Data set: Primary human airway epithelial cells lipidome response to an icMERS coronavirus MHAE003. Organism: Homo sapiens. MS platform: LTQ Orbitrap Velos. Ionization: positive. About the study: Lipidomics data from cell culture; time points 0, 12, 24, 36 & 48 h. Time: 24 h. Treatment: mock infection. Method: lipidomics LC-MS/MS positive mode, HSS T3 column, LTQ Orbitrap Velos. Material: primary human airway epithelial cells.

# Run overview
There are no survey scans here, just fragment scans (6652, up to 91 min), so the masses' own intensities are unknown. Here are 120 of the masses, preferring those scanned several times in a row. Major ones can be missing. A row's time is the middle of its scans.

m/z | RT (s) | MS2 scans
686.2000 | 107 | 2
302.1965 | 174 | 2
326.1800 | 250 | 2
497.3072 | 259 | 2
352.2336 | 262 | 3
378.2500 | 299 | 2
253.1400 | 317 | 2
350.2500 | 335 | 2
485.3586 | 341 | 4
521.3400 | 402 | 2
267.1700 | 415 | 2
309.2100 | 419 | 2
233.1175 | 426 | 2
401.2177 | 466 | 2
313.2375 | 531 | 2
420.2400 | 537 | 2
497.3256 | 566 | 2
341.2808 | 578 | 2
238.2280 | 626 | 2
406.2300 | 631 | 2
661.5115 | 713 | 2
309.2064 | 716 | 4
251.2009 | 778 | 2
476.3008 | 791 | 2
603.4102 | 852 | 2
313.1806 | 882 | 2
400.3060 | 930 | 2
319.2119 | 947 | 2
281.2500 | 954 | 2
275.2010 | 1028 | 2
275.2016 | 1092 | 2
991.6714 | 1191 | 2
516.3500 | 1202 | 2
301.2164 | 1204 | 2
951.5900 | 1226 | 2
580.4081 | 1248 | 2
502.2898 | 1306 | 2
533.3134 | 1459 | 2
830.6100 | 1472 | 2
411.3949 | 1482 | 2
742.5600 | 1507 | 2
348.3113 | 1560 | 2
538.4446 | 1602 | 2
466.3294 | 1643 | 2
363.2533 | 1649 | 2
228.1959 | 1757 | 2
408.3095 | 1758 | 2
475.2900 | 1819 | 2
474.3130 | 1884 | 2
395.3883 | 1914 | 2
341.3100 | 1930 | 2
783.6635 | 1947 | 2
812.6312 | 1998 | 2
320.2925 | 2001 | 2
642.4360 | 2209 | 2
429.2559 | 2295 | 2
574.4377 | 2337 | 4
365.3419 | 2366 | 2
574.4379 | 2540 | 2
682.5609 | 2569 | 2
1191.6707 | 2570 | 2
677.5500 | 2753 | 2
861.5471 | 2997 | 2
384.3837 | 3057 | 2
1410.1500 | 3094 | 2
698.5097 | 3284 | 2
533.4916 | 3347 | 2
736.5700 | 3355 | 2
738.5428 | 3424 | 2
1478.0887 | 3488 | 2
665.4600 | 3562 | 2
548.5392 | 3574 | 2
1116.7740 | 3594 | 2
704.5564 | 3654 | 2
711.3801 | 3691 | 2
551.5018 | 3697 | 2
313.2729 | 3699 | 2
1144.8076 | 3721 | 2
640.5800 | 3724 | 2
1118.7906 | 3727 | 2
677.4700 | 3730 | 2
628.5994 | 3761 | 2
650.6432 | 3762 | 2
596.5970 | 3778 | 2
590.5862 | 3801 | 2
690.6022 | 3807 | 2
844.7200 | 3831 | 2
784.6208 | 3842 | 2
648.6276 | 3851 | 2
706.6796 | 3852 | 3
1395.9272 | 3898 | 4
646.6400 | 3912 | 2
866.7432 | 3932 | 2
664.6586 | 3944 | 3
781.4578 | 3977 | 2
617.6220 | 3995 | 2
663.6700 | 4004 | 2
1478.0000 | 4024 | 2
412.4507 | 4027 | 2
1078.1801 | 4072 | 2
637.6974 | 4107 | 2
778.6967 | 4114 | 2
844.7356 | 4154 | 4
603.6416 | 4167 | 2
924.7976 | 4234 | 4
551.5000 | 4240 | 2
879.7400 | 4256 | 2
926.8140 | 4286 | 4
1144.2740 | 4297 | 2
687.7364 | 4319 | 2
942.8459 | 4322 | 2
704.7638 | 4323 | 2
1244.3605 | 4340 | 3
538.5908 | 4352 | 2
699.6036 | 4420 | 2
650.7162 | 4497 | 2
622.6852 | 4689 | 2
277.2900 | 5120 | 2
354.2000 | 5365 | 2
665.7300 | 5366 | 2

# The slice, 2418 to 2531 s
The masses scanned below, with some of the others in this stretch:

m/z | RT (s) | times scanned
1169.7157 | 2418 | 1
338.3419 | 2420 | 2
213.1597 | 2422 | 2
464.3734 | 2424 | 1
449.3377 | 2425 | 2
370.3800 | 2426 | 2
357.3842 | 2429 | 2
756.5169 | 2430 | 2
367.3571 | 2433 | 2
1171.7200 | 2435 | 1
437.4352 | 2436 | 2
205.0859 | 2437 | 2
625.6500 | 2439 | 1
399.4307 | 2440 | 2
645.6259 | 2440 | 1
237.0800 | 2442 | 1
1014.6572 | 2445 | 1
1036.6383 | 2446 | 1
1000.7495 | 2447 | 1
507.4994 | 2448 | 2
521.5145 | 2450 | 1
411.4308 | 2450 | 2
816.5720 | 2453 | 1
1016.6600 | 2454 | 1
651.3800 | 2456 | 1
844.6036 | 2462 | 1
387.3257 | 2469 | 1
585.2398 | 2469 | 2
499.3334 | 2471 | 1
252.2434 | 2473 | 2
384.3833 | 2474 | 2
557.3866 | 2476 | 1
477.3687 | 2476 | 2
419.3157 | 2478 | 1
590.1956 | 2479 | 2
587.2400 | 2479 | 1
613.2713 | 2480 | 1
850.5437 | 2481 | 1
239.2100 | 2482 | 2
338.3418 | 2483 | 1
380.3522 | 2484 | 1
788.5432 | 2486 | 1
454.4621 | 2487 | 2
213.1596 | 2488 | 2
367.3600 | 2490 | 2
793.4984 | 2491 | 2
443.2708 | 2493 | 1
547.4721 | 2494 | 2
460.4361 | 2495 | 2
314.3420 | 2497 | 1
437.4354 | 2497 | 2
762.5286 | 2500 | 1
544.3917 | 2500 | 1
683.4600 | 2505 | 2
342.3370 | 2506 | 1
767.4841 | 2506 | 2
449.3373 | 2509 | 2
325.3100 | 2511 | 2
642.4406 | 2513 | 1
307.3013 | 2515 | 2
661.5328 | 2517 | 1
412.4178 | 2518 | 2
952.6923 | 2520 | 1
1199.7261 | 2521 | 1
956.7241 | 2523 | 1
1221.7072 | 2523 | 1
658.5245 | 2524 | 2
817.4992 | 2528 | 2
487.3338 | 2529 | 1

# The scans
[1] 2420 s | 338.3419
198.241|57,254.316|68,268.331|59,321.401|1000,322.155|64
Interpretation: Composition C22H44NO+; not identified further. This scan alone may not settle the call. Much of the strong signal is not assigned to this ion.

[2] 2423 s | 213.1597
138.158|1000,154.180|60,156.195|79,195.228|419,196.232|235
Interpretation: Ion formula probably C11H21N2O2+. This scan alone may not settle the call. Much of the strong signal is not assigned to this ion.

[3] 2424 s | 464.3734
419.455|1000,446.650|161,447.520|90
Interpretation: Ion formula probably C28H50NO4+. This scan alone may not settle the call. Much of the strong signal is not assigned to this ion.

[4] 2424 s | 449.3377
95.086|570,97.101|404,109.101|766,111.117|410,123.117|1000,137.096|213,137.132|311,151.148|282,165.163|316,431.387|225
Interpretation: Fragments with one fitting formula: 151.148 C11H19+, 137.132 C10H17+, 123.117 C9H15+, 111.117 C8H15+, 109.101 C8H13+, 97.101 C7H13+, 95.086 C7H11+. Ranked ion formulas (unconfirmed): C26H45N2O4+, score 0.49; C24H50O5P+, score 0.12; C31H45O2+, score 0.11.

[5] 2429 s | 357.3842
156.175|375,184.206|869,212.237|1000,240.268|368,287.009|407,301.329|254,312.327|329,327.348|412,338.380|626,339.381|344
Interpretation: Precursor loses C2H7N to 312.327. Fragments with one fitting formula: 156.175 C10H22N+.

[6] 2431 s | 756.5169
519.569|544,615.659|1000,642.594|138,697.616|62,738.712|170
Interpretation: Composition C41H75NO9P+; not identified further. This scan alone may not settle the call. Much of the strong signal is not assigned to this ion.

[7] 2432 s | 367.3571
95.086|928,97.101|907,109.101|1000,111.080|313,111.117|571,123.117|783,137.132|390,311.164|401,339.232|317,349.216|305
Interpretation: Ion C24H47O2+, likely [M+H]+ of C24H46O2; structure open. Confidence 0.83.
Peak formulas, by exact mass:
- m/z 137.132 C10H17+
- m/z 123.117 C9H15+
- m/z 111.117 C8H15+
- m/z 111.080 C7H11O+
- m/z 109.101 C8H13+
- m/z 97.101 C7H13+
- m/z 95.086 C7H11+

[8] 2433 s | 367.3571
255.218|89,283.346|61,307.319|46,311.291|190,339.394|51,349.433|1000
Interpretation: Ion formula probably C24H47O2+. This ion alone may not settle the call. Much of the strong signal is not assigned to this ion.

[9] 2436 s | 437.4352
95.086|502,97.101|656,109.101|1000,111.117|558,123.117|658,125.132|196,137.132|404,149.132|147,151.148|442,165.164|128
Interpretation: Ion C29H57O2+, likely [M+H]+ of C29H56O2; structure open. Confidence 0.86.
Peak formulas, by exact mass:
- m/z 165.164 C12H21+
- m/z 151.148 C11H19+
- m/z 149.132 C11H17+
- m/z 137.132 C10H17+
- m/z 125.132 C9H17+
- m/z 123.117 C9H15+
- m/z 111.117 C8H15+
- m/z 109.101 C8H13+
- m/z 97.101 C7H13+
- m/z 95.086 C7H11+

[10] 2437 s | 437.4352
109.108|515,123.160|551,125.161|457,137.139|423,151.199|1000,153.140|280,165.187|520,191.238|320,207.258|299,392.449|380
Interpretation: Composition C29H57O2+; not identified further. This scan alone may not settle the call. Much of the strong signal is not assigned to this ion.

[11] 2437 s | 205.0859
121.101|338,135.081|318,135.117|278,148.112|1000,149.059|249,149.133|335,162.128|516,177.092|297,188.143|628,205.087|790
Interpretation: Ion formula probably C12H13O3+. The call may need more than this one scan.

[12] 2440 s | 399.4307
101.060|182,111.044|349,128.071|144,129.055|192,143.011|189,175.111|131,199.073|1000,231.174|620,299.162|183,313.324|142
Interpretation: Fragments with one fitting formula: 128.071 C6H10NO2+.

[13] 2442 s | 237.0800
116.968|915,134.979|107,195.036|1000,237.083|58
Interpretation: Reads as inorganic or metal-containing ion. Confidence 0.93.

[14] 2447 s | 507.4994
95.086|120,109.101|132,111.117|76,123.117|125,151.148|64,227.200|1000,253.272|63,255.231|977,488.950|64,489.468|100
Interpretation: Fragments with one fitting formula: 151.148 C11H19+, 123.117 C9H15+, 111.117 C8H15+, 109.101 C8H13+, 95.086 C7H11+. Ranked ion formulas (unconfirmed): C31H63N4O+, score 0.18.

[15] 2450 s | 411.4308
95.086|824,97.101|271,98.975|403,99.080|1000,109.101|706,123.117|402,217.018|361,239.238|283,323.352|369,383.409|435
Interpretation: Fragments with one fitting formula: 123.117 C9H15+, 109.101 C8H13+, 97.101 C7H13+, 95.086 C7H11+. Ranked ion formulas (unconfirmed): C26H55N2O+, score 0.11.

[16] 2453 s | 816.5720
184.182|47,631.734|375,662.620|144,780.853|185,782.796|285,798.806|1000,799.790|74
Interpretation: Ion formula probably C44H83NO10P+. This scan alone may not settle the call. Much of the strong signal is not assigned to this ion.

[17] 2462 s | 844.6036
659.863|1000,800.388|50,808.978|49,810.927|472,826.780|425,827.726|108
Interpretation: Ion formula probably C46H87NO10P+. This scan alone may not settle the call. Much of the strong signal is not assigned to this ion.

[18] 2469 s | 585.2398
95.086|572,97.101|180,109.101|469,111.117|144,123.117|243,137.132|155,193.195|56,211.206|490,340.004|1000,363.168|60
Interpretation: Fragments with one fitting formula: 137.132 C10H17+, 123.117 C9H15+, 111.117 C8H15+, 109.101 C8H13+, 97.101 C7H13+, 95.086 C7H11+.

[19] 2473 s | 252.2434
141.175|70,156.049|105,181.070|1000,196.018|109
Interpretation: Composition C15H30N3+; not identified further. This scan alone may not settle the call. Much of the strong signal is not assigned to this ion.

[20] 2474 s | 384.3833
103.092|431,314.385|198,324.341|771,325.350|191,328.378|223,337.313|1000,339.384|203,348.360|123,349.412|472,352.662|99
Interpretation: Composition C24H50NO2+; not identified further. Much of the strong signal is not assigned to this ion.

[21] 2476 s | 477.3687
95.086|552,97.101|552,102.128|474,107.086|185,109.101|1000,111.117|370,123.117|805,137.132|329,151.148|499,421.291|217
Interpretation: Fragments with one fitting formula: 151.148 C11H19+, 137.132 C10H17+, 123.117 C9H15+, 111.117 C8H15+, 109.101 C8H13+, 107.086 C8H11+, 102.128 C6H16N+, 97.101 C7H13+, 95.086 C7H11+. Ranked ion formulas (unconfirmed): C28H49N2O4+, score 0.44.

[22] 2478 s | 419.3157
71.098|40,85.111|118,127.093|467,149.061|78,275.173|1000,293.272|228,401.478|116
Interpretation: Ion formula probably C26H43O4+. This scan alone may not settle the call. Much of the strong signal is not assigned to this ion.

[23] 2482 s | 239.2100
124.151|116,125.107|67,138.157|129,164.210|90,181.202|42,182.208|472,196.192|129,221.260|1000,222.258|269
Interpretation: Composition C14H27N2O+; not identified further. This scan alone may not settle the call. Much of the strong signal is not assigned to this ion.

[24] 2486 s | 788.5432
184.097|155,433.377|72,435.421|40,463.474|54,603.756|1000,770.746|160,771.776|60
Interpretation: Ion formula probably C42H79NO10P+. Much of the strong signal is not assigned to this ion.

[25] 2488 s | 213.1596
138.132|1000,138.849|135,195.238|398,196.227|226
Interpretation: Ion formula probably C11H21N2O2+. Much of the strong signal is not assigned to this ion.

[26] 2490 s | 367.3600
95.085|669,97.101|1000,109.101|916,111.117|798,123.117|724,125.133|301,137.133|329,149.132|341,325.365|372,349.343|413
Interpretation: Fragments with one fitting formula: 137.133 C10H17+, 125.133 C9H17+, 123.117 C9H15+, 111.117 C8H15+, 109.101 C8H13+, 97.101 C7H13+, 95.085 C7H11+.

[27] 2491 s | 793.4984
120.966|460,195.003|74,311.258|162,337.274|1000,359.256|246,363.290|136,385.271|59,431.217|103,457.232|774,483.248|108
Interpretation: Ion formula probably C42H75NaO10P+.
Peak formulas, by exact mass:
- m/z 195.003 C3H9NaO6P+

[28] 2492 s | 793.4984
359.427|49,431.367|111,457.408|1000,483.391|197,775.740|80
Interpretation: Ion formula probably C42H75NaO10P+. This ion alone may not settle the call.

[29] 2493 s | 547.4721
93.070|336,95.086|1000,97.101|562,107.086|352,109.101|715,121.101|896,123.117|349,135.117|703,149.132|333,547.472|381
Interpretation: Ion C35H63O4+, likely [M+H-H2O]+ of C35H64O5; structure open. Confidence 0.90. Class: Glycerolipids.
Peak formulas, by exact mass:
- m/z 547.472 precursor
- m/z 149.132 C11H17+
- m/z 135.117 C10H15+
- m/z 123.117 C9H15+
- m/z 121.101 C9H13+
- m/z 109.101 C8H13+
- m/z 107.086 C8H11+
- m/z 97.101 C7H13+
- m/z 95.086 C7H11+
- m/z 93.070 C7H9+

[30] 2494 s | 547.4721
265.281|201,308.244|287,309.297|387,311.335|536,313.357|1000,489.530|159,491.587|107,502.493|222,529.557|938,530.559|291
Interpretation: Composition C35H63O4+; not identified further. This scan alone may not settle the call. Much of the strong signal is not assigned to this ion.

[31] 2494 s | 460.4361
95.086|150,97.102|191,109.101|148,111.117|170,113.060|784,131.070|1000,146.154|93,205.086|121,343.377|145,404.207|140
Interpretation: Fragments with one fitting formula: 146.154 C8H20NO+, 111.117 C8H15+, 109.101 C8H13+, 97.102 C7H13+, 95.086 C7H11+. Ranked ion formulas (unconfirmed): C27H58NO4+, score 0.43.

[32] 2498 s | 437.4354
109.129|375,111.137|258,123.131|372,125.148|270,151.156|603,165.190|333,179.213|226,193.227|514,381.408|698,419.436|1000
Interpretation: Composition C29H57O2+; not identified further. This scan alone may not settle the call. Much of the strong signal is not assigned to this ion.

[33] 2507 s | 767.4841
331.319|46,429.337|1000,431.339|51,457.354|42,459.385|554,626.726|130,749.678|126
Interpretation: Ion C40H73NaO10P+, likely [M+Na]+ of C40H73O10P; structure open. Confidence 0.87. Class: Glycerophospholipids. This scan alone may not settle the call.
Peak formulas, by exact mass:
- m/z 459.385 C30H51O3+
- m/z 331.319 C20H43O3+

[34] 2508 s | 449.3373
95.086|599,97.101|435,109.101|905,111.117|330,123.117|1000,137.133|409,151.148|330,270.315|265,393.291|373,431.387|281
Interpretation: Ranked ion formulas (unconfirmed): C26H45N2O4+, score 0.55. The first would be C26H44N2O4 as [M+H]+. Under C26H45N2O4+: fragments: 270.315 C18H40N+, 151.148 C11H19+, 137.133 C10H17+, 123.117 C9H15+, 111.117 C8H15+, 109.101 C8H13+, 97.101 C7H13+, 95.086 C7H11+.

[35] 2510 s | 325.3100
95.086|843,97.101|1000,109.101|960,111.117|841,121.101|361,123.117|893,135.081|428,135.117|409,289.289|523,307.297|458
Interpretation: Ion C21H41O2+, likely [M+H]+ of C21H40O2; structure open. Confidence 0.82.
Peak formulas, by exact mass:
- m/z 289.289 C21H37+ (2 H2O lost)
- m/z 135.117 C10H15+
- m/z 123.117 C9H15+
- m/z 121.101 C9H13+
- m/z 111.117 C8H15+
- m/z 109.101 C8H13+
- m/z 97.101 C7H13+
- m/z 95.086 C7H11+

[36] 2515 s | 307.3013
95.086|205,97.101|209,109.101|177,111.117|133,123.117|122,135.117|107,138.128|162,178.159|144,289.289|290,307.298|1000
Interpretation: Composition C21H39O+; not identified further. Confidence 1.00.
Peak formulas, by exact mass:
- m/z 307.298 precursor
- m/z 289.289 C21H37+ (H2O lost)
- m/z 135.117 C10H15+
- m/z 123.117 C9H15+
- m/z 111.117 C8H15+
- m/z 109.101 C8H13+
- m/z 97.101 C7H13+
- m/z 95.086 C7H11+

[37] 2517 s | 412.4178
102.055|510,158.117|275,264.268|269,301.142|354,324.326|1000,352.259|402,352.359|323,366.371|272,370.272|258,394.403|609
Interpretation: Fragments with one fitting formula: 102.055 C4H8NO2+.

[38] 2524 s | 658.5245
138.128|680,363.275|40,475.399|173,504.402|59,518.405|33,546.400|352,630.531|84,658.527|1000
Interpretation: Reads as inorganic or metal-containing ion. This scan alone may not settle the call. Confidence 0.65.

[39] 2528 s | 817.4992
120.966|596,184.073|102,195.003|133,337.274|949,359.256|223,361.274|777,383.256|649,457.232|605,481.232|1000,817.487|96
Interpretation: Ion formula probably C44H75NaO10P+.
Peak formulas, by exact mass:
- m/z 195.003 C3H9NaO6P+

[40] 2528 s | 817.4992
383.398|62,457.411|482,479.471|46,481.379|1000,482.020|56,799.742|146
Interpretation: Ion formula probably C44H75NaO10P+.

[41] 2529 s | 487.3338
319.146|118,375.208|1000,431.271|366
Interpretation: Ion C30H48O3P+, likely [M+H]+ of C30H47O3P; structure open. Confidence 0.97. Class: Benzene and substituted derivatives.
Chance of each structure for C30H47O3P [M+H]+:
- CCP(=O)(Oc1ccc(C(C)(C)C)cc1C(C)(C)C)Oc1ccc(C(C)(C)C)cc1C(C)(C)C (in silico), p=8%
- bis(2,4-ditert-butyl-6-methylphenyl) hydrogen phosphite, Cc1cc(C(C)(C)C)cc(C(C)(C)C)c1OP(O)Oc1c(C)cc(C(C)(C)C)cc1C(C)(C)C, p=6%
- bis(2,4-ditert-butylphenyl) ethyl phosphite, CCOP(Oc1ccc(C(C)(C)C)cc1C(C)(C)C)Oc1ccc(C(C)(C)C)cc1C(C)(C)C, p=4%
- bis(2,6-ditert-butyl-4-methylphenyl) hydrogen phosphite, Cc1cc(C(C)(C)C)c(OP(O)Oc2c(C(C)(C)C)cc(C)cc2C(C)(C)C)c(C(C)(C)C)c1, p=4%
- not listed, p=78%
Peak formulas, by exact mass:
- m/z 431.271 C26H40O3P+ (C4H8 lost)
- m/z 375.208 C22H32O3P+
- m/z 319.146 C18H24O3P+

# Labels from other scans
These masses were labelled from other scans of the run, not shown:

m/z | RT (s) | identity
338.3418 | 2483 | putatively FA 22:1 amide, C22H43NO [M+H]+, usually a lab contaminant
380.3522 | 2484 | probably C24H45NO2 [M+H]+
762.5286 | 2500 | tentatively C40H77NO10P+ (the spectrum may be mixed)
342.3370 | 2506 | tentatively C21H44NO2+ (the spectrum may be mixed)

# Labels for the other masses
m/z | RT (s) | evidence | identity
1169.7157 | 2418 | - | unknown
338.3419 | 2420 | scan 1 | probably C22H44NO+ (the spectrum may be mixed)
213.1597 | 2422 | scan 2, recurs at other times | tentatively C11H21N2O2+ (the spectrum may be mixed) (perhaps background, or a peak's tail)
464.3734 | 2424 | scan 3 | tentatively C28H50NO4+ (the spectrum may be mixed)
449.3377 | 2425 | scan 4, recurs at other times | unknown (perhaps background, or a peak's tail)
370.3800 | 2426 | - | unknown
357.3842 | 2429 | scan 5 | unknown
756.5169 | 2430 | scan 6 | probably C41H75NO9P+ (the spectrum may be mixed)
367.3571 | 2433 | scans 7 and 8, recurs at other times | probably C24H46O2 [M+H]+ (perhaps background, or a peak's tail)
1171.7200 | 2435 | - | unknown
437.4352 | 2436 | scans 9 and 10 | probably C29H56O2 [M+H]+
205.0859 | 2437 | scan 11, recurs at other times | tentatively C12H13O3+ (perhaps background, or a peak's tail)
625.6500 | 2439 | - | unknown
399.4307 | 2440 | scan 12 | unknown
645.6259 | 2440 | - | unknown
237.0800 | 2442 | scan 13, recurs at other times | probably an inorganic or metal-containing ion (perhaps background, or a peak's tail)
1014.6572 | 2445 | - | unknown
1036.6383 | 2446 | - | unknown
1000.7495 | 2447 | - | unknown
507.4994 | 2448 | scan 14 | unknown
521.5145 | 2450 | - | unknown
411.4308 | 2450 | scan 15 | unknown
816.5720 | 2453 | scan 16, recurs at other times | tentatively C44H83NO10P+ (the spectrum may be mixed) (perhaps background, or a peak's tail)
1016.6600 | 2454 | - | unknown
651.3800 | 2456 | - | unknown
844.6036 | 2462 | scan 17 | tentatively C46H87NO10P+ (the spectrum may be mixed)
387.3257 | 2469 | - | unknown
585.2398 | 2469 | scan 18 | unknown
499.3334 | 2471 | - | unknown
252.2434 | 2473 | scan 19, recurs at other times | probably C15H30N3+ (the spectrum may be mixed) (perhaps background, or a peak's tail)
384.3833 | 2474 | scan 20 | probably C24H50NO2+ (the spectrum may be mixed)
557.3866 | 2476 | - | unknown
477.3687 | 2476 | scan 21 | unknown
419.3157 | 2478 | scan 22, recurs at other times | tentatively C26H43O4+ (the spectrum may be mixed) (perhaps background, or a peak's tail)
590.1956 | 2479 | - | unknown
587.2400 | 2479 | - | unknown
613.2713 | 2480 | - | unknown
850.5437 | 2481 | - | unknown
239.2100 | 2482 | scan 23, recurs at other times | probably C14H27N2O+ (the spectrum may be mixed) (perhaps background, or a peak's tail)
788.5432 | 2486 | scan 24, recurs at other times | tentatively C42H79NO10P+ (the spectrum may be mixed) (perhaps background, or a peak's tail)
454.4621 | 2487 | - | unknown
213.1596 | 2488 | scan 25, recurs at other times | tentatively C11H21N2O2+ (the spectrum may be mixed) (perhaps background, or a peak's tail)
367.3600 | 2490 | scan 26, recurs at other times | unknown (perhaps background, or a peak's tail)
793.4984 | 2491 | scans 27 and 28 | tentatively C42H75NaO10P+
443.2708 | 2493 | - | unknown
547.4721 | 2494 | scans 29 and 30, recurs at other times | probably C35H64O5 [M+H-H2O]+ (perhaps background, or a peak's tail)
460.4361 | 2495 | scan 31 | unknown
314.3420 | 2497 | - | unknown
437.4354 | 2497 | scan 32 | probably C29H57O2+ (the spectrum may be mixed)
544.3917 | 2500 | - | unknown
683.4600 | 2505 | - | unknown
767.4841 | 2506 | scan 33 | probably C40H73O10P [M+Na]+
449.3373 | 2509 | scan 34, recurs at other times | unknown (perhaps background, or a peak's tail)
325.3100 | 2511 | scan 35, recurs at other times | probably C21H40O2 [M+H]+ (perhaps background, or a peak's tail)
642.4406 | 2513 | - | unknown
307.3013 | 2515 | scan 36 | C21H39O+
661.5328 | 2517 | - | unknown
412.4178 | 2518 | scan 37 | unknown
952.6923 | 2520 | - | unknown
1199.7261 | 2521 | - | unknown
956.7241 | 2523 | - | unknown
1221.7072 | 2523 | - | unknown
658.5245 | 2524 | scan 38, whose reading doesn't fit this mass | unknown
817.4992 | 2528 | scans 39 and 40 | tentatively C44H75NaO10P+
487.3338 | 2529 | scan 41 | probably C30H47O3P [M+H]+